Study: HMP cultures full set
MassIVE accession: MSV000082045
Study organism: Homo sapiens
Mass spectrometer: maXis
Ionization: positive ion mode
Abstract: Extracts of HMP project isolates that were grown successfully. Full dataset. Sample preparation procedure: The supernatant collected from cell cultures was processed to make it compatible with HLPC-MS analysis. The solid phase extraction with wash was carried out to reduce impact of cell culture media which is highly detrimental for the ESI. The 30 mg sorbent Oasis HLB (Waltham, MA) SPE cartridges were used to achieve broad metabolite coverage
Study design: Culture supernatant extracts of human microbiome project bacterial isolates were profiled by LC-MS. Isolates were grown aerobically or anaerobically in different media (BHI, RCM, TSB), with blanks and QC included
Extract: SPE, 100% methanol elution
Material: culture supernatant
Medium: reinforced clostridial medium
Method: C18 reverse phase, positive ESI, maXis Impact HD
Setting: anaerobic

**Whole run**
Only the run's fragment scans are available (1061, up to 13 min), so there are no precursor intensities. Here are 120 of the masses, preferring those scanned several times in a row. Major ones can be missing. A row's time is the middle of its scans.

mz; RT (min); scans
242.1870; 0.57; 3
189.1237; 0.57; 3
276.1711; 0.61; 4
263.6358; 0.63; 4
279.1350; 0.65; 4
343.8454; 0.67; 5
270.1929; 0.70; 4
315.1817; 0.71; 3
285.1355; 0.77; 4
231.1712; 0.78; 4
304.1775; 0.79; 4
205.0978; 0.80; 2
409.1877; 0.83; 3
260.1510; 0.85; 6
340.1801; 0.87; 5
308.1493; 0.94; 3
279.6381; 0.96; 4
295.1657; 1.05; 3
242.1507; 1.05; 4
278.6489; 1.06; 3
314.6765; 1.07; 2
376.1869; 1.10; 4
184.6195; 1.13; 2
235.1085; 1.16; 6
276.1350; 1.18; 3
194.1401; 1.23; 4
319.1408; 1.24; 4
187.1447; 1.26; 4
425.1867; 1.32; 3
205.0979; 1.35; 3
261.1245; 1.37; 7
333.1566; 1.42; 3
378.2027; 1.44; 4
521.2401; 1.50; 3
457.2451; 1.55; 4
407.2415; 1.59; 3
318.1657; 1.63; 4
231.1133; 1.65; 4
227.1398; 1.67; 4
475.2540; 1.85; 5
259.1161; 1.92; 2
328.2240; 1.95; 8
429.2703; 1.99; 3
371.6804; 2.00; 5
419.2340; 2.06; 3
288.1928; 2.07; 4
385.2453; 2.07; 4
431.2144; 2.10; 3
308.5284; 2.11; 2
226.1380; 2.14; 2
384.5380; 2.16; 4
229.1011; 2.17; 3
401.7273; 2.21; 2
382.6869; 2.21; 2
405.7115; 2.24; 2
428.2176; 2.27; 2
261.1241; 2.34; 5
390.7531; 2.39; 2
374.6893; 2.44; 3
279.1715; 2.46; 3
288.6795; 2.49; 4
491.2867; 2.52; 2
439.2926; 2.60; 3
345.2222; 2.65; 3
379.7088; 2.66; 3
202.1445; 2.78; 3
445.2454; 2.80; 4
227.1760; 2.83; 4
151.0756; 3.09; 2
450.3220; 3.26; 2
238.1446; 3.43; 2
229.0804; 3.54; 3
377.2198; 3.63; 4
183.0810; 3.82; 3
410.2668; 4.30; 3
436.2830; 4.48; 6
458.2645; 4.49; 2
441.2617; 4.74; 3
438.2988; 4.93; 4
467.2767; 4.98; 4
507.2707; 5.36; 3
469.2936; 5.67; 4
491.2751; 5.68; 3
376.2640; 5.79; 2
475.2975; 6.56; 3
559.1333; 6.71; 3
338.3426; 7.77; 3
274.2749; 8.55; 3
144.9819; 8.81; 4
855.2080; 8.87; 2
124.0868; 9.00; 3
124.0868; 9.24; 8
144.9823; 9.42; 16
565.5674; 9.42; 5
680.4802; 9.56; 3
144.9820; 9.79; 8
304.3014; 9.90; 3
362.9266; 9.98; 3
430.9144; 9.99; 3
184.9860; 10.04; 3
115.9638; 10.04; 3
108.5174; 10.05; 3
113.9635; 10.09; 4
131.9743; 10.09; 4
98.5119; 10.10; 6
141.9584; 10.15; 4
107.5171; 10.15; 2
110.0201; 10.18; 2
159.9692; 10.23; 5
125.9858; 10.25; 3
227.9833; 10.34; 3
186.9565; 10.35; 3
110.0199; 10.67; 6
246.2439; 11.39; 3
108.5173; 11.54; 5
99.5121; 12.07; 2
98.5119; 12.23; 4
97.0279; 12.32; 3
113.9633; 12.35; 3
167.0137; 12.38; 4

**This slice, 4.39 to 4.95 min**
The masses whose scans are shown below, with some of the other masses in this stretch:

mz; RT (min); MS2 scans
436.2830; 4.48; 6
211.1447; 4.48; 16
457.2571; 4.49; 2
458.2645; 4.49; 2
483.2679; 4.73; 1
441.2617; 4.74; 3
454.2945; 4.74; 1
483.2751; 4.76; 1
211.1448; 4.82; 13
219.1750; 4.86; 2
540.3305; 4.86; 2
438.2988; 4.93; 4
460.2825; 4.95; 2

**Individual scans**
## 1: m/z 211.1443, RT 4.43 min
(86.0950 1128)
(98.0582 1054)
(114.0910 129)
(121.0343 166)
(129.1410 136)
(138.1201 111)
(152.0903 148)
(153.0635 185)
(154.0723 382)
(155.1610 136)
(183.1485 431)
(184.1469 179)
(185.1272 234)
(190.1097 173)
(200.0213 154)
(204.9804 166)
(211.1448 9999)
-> Composition C11H19N2O2+; not identified further.

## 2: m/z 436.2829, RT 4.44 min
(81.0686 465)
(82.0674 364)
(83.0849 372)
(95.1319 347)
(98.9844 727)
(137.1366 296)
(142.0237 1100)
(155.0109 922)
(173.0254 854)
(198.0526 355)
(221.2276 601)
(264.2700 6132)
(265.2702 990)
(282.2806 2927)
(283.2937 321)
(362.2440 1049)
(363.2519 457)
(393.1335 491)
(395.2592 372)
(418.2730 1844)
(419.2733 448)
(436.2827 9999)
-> Composition C21H43NO6P+; not identified further.

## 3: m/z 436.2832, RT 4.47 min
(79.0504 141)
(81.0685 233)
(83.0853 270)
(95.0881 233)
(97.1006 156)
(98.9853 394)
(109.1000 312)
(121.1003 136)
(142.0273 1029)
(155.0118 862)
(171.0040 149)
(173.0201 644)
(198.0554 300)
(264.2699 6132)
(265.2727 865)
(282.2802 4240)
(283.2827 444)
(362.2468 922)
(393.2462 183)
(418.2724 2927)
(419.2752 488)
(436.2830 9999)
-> Composition C21H43NO6P+; not identified further. This scan alone may not settle the call.

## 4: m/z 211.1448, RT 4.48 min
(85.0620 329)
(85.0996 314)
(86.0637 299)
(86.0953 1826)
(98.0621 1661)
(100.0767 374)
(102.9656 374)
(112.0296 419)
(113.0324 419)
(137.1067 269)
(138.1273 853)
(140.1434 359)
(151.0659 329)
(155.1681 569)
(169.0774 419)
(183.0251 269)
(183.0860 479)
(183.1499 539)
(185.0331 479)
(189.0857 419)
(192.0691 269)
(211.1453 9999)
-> Ion formula probably C11H19N2O2+.

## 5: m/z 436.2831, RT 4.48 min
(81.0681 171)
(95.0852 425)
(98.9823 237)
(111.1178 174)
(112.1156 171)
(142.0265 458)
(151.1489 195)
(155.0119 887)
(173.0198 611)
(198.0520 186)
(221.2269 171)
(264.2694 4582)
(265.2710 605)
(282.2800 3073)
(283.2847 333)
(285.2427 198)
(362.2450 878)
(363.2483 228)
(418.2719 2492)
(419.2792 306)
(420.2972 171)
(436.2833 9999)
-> Composition C21H43NO6P+; not identified further. Confidence 1.00.
Peaks: 436.2833: C21H43NO6P+ precursor; 418.2719: C21H41NO5P+ (loss of H2O); 362.2450: C18H37NO4P+ (loss of C3H6O2); 285.2427: C17H33O3+; 282.2800: C18H36NO+; 198.0520: C5H13NO5P+; 151.1489: C11H19+; 142.0265: C2H9NO4P+; 95.0852: C7H11+

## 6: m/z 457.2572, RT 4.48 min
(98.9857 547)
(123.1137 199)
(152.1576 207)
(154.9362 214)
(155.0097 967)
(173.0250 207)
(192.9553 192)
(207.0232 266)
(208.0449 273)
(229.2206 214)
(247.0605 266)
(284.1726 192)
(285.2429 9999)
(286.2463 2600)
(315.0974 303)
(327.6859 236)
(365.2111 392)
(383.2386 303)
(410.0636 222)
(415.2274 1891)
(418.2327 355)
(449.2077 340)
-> A weak lead: LPG 14:0, C20H41O9P, [M+H]+. This scan alone may not settle the call. Confidence 0.69.
Peaks: 285.2429: C17H33O3+; 155.0097: C3H8O5P+

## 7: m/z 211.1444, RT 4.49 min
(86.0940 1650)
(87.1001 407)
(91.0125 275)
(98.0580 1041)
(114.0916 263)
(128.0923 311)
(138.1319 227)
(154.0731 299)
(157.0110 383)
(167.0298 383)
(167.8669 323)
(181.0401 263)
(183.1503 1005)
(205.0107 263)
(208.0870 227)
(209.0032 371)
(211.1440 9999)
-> Composition C11H19N2O2+; not identified further.

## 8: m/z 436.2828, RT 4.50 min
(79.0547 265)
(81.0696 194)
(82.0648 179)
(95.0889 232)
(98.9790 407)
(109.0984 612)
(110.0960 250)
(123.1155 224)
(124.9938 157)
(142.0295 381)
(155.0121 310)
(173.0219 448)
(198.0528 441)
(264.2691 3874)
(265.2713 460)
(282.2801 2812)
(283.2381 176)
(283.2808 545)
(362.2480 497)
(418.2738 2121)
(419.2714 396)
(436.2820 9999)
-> Composition C21H43NO6P+; not identified further. This scan alone may not settle the call.

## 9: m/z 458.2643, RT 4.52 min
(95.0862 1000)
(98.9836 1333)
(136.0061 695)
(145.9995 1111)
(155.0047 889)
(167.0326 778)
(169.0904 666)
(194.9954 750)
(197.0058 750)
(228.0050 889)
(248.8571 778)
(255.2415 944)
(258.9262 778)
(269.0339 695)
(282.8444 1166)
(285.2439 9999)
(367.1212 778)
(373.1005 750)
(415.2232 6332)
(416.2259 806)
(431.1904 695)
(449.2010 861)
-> Probably LPE O-16:2, C21H42NO6P, as [M+Na]+. This ion alone may not settle the call. Confidence 0.76.
Peaks: 415.2232: C19H37NaO6P+ (loss of C2H5N); 285.2439: C20H31N+•; 145.9995: C4H5NO3P+; 95.0862: C7H11+

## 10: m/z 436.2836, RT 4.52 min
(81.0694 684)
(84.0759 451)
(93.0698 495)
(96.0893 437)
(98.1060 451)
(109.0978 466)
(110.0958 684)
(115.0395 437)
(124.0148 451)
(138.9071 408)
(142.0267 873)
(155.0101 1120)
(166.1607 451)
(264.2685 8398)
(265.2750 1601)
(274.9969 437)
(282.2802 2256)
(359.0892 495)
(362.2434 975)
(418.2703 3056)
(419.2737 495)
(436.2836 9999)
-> Appears at about the same time as scan 9, and together they fit one molecule, C21H42NO6P, as [M+Na]+ there and [M+H]+ here. A weak lead: LPE O-16:2, C21H42NO6P, [M+H]+. Confidence 0.53.
Peaks: 436.2836: C21H43NO6P+ precursor; 418.2703: C21H41NO5P+ (loss of H2O); 264.2685: C18H34N+; 155.0101: C3H8O5P+; 142.0267: C2H9NO4P+; 124.0148: C2H7NO3P+; 115.0395: C5H7O3+; 110.0958: C7H12N+; 93.0698: C7H9+; 81.0694: C6H9+

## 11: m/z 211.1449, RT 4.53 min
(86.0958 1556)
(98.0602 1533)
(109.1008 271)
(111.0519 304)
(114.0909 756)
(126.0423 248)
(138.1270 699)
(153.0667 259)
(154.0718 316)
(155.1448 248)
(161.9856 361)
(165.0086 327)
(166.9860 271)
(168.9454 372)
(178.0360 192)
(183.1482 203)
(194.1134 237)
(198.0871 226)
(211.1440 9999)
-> Tentatively Cyclo(proline-leucine), CC(C)CC1NC(=O)C2CCCN2C1=O or a related isomer (C11H18N2O2, [M+H]+). Confidence 0.64. Class: Carboxylic acids and derivatives.
Peaks: 211.1440: C11H19N2O2+ precursor; 183.1482: C10H19N2O+ (loss of CO); 153.0667: C7H9N2O2+ (loss of C4H10); 138.1270: C9H16N+ (loss of C2H3NO2); 126.0423: C5H6N2O2+•; 114.0909: C6H12NO+ (loss of C5H7NO); 109.1008: C8H13+; 98.0602: C5H8NO+; 86.0958: C5H12N+
Possible structures for C11H18N2O2 [M+H]+ (probability): Cyclo(proline-leucine), CC(C)CC1NC(=O)C2CCCN2C1=O: 39%; CCCCC1NC(=O)C2CCCN2C1=O: 3%; other: 58%

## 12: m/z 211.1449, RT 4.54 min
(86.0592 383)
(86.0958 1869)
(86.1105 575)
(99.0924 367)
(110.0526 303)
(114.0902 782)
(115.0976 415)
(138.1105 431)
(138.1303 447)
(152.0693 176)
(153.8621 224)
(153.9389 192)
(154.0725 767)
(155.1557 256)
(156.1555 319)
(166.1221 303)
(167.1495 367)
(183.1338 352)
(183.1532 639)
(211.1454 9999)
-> Tentatively Cyclo(proline-leucine), CC(C)CC1NC(=O)C2CCCN2C1=O or a related isomer (C11H18N2O2, [M+H]+).

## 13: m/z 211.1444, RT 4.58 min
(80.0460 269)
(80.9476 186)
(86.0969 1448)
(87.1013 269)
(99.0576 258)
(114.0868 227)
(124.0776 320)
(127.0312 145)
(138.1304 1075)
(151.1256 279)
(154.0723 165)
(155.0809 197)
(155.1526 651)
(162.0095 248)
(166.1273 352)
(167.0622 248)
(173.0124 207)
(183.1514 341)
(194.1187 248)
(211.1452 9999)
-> Likely Cyclo(proline-leucine), CC(C)CC1NC(=O)C2CCCN2C1=O or a close isomer (C11H18N2O2, [M+H]+).

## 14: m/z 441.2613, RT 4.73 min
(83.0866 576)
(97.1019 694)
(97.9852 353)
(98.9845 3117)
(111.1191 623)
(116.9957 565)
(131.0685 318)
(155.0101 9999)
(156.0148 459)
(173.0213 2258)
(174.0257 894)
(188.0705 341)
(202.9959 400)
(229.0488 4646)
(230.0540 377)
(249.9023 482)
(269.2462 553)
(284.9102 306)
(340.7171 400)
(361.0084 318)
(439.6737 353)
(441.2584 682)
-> Probably LPG O-14:1, C20H41O8P, as [M+H]+. Confidence 0.71.
Peaks: 441.2584: C20H42O8P+ precursor; 202.9959: C3H8O8P+; 173.0213: C3H10O6P+; 155.0101: C3H8O5P+; 98.9845: H4O4P+; 97.1019: C7H13+

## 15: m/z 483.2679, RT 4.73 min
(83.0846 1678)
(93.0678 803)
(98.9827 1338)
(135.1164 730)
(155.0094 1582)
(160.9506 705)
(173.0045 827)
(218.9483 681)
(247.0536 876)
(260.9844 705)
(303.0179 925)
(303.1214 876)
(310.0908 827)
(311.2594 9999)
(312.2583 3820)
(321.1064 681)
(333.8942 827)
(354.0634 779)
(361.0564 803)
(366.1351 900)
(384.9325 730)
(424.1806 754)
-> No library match. No formula scored well. By mass alone: 135.1164 C10H15+.

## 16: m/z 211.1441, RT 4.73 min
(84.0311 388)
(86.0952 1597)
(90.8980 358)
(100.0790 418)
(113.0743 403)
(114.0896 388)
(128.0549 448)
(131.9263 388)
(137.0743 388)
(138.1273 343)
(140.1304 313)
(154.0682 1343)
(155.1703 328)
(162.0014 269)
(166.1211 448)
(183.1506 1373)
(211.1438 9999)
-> Ion formula probably C11H19N2O2+.

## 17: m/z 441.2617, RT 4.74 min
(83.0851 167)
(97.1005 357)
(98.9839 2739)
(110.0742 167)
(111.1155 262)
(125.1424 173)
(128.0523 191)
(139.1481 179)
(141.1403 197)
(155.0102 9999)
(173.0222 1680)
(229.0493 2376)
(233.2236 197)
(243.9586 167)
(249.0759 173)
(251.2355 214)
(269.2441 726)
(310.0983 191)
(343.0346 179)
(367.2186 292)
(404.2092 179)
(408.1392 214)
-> Probably LPG O-14:1, C20H41O8P, as [M+H]+. Confidence 0.73.
Peaks: 155.0102: C3H8O5P+; 98.9839: H4O4P+

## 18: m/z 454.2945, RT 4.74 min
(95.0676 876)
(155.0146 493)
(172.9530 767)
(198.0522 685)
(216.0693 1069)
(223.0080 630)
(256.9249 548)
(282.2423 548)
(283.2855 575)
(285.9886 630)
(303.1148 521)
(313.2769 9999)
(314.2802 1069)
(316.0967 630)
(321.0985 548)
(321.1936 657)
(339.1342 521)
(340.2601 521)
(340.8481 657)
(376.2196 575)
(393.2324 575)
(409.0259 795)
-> Composition C21H45NO7P+; not identified further.

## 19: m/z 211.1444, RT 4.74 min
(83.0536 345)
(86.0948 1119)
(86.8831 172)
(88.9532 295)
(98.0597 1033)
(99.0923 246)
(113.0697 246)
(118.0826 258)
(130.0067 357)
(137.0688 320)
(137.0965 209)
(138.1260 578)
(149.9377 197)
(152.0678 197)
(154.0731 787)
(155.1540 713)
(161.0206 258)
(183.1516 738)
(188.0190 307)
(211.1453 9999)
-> Composition C11H19N2O2+; not identified further.

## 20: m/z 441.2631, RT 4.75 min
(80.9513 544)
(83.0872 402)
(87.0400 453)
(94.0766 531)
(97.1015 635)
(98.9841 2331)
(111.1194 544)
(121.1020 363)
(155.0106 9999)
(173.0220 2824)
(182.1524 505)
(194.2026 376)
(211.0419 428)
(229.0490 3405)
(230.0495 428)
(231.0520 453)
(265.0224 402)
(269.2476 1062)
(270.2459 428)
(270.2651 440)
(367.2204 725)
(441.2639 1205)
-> Probably LPG O-14:1, C20H41O8P, as [M+H]+. Confidence 0.71.
Peaks: 441.2639: C20H42O8P+ precursor; 269.2476: C17H33O2+; 155.0106: C3H8O5P+; 98.9841: H4O4P+; 97.1015: C7H13+

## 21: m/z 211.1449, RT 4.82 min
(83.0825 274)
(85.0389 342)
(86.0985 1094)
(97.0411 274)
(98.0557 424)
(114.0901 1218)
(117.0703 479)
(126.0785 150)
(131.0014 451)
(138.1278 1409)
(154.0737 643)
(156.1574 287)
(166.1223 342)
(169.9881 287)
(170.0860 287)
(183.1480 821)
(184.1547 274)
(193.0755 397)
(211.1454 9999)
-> Cyclo(proline-leucine), CC(C)CC1NC(=O)C2CCCN2C1=O or a close isomer (C11H18N2O2, [M+H]+).

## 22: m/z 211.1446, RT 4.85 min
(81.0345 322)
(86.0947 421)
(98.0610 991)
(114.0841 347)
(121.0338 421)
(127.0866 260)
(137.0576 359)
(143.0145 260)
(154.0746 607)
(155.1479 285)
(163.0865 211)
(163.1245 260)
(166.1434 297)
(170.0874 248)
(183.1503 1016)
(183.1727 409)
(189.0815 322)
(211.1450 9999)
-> Composition C11H19N2O2+; not identified further.

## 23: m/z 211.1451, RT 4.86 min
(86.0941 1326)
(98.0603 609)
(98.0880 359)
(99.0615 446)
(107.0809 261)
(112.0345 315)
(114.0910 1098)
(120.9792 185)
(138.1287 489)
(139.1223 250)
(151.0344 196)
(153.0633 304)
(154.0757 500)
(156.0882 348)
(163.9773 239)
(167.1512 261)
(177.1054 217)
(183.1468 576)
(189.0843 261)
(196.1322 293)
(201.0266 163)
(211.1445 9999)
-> Ion formula probably C11H19N2O2+.

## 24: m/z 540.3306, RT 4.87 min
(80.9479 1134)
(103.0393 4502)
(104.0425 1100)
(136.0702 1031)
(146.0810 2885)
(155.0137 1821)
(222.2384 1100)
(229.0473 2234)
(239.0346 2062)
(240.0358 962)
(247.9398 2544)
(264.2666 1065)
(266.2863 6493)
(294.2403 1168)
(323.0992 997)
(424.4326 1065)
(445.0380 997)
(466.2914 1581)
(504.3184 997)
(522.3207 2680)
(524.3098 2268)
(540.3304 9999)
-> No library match. No formula scored well. By mass alone: 146.0810 C6H12NO3+, 103.0393 C4H7O3+.

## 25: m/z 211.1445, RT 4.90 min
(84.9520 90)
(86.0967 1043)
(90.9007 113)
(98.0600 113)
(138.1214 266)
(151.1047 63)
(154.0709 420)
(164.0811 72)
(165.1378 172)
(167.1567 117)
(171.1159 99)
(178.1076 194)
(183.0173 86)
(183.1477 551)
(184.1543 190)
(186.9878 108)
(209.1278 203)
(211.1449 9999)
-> Ion C11H19N2O2+, likely [M+H]+ of C11H18N2O2; structure open.

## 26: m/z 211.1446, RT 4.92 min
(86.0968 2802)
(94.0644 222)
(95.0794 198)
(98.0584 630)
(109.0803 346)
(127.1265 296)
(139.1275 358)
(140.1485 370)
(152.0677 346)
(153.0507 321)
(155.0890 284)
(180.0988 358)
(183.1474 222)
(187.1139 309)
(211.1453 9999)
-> Ion C11H19N2O2+, likely [M+H]+ of C11H18N2O2; structure open.

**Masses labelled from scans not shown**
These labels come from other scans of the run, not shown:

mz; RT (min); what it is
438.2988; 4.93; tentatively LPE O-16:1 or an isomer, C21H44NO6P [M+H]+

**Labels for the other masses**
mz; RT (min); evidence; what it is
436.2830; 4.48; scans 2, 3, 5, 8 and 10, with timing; probably [M+H]+ of the molecule that gives 458.2645 (likely LPE O-16:2)
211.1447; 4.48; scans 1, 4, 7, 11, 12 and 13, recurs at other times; likely Cyclo(proline-leucine) or an isomer, C11H18N2O2 [M+H]+ (perhaps background, or a peak's tail)
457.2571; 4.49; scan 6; tentatively LPG 14:0, C20H41O9P [M+H]+
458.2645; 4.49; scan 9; likely LPE O-16:2, C21H42NO6P [M+Na]+
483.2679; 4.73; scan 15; unknown
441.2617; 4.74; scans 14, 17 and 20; likely LPG O-14:1, C20H41O8P [M+H]+
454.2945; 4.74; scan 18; probably C21H45NO7P+
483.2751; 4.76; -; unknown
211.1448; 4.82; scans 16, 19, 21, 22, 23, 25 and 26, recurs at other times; likely Cyclo(proline-leucine) or an isomer, C11H18N2O2 [M+H]+ (perhaps background, or a peak's tail)
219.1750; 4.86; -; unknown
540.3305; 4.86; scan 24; unknown
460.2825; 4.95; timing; probably [M+Na]+ of the molecule that gives 438.2988 (tentatively LPE O-16:1 or an isomer)

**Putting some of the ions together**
- At 4.49 min, 2 masses probably come from one molecule, likely LPE O-16:2 (C21H42NO6P): 458.2645 [M+Na]+ and 436.2830 [M+H]+.
- At 4.93 min, 2 masses probably come from one molecule, tentatively LPE O-16:1 or an isomer (C21H44NO6P): 438.2988 [M+H]+ and 460.2825 [M+Na]+.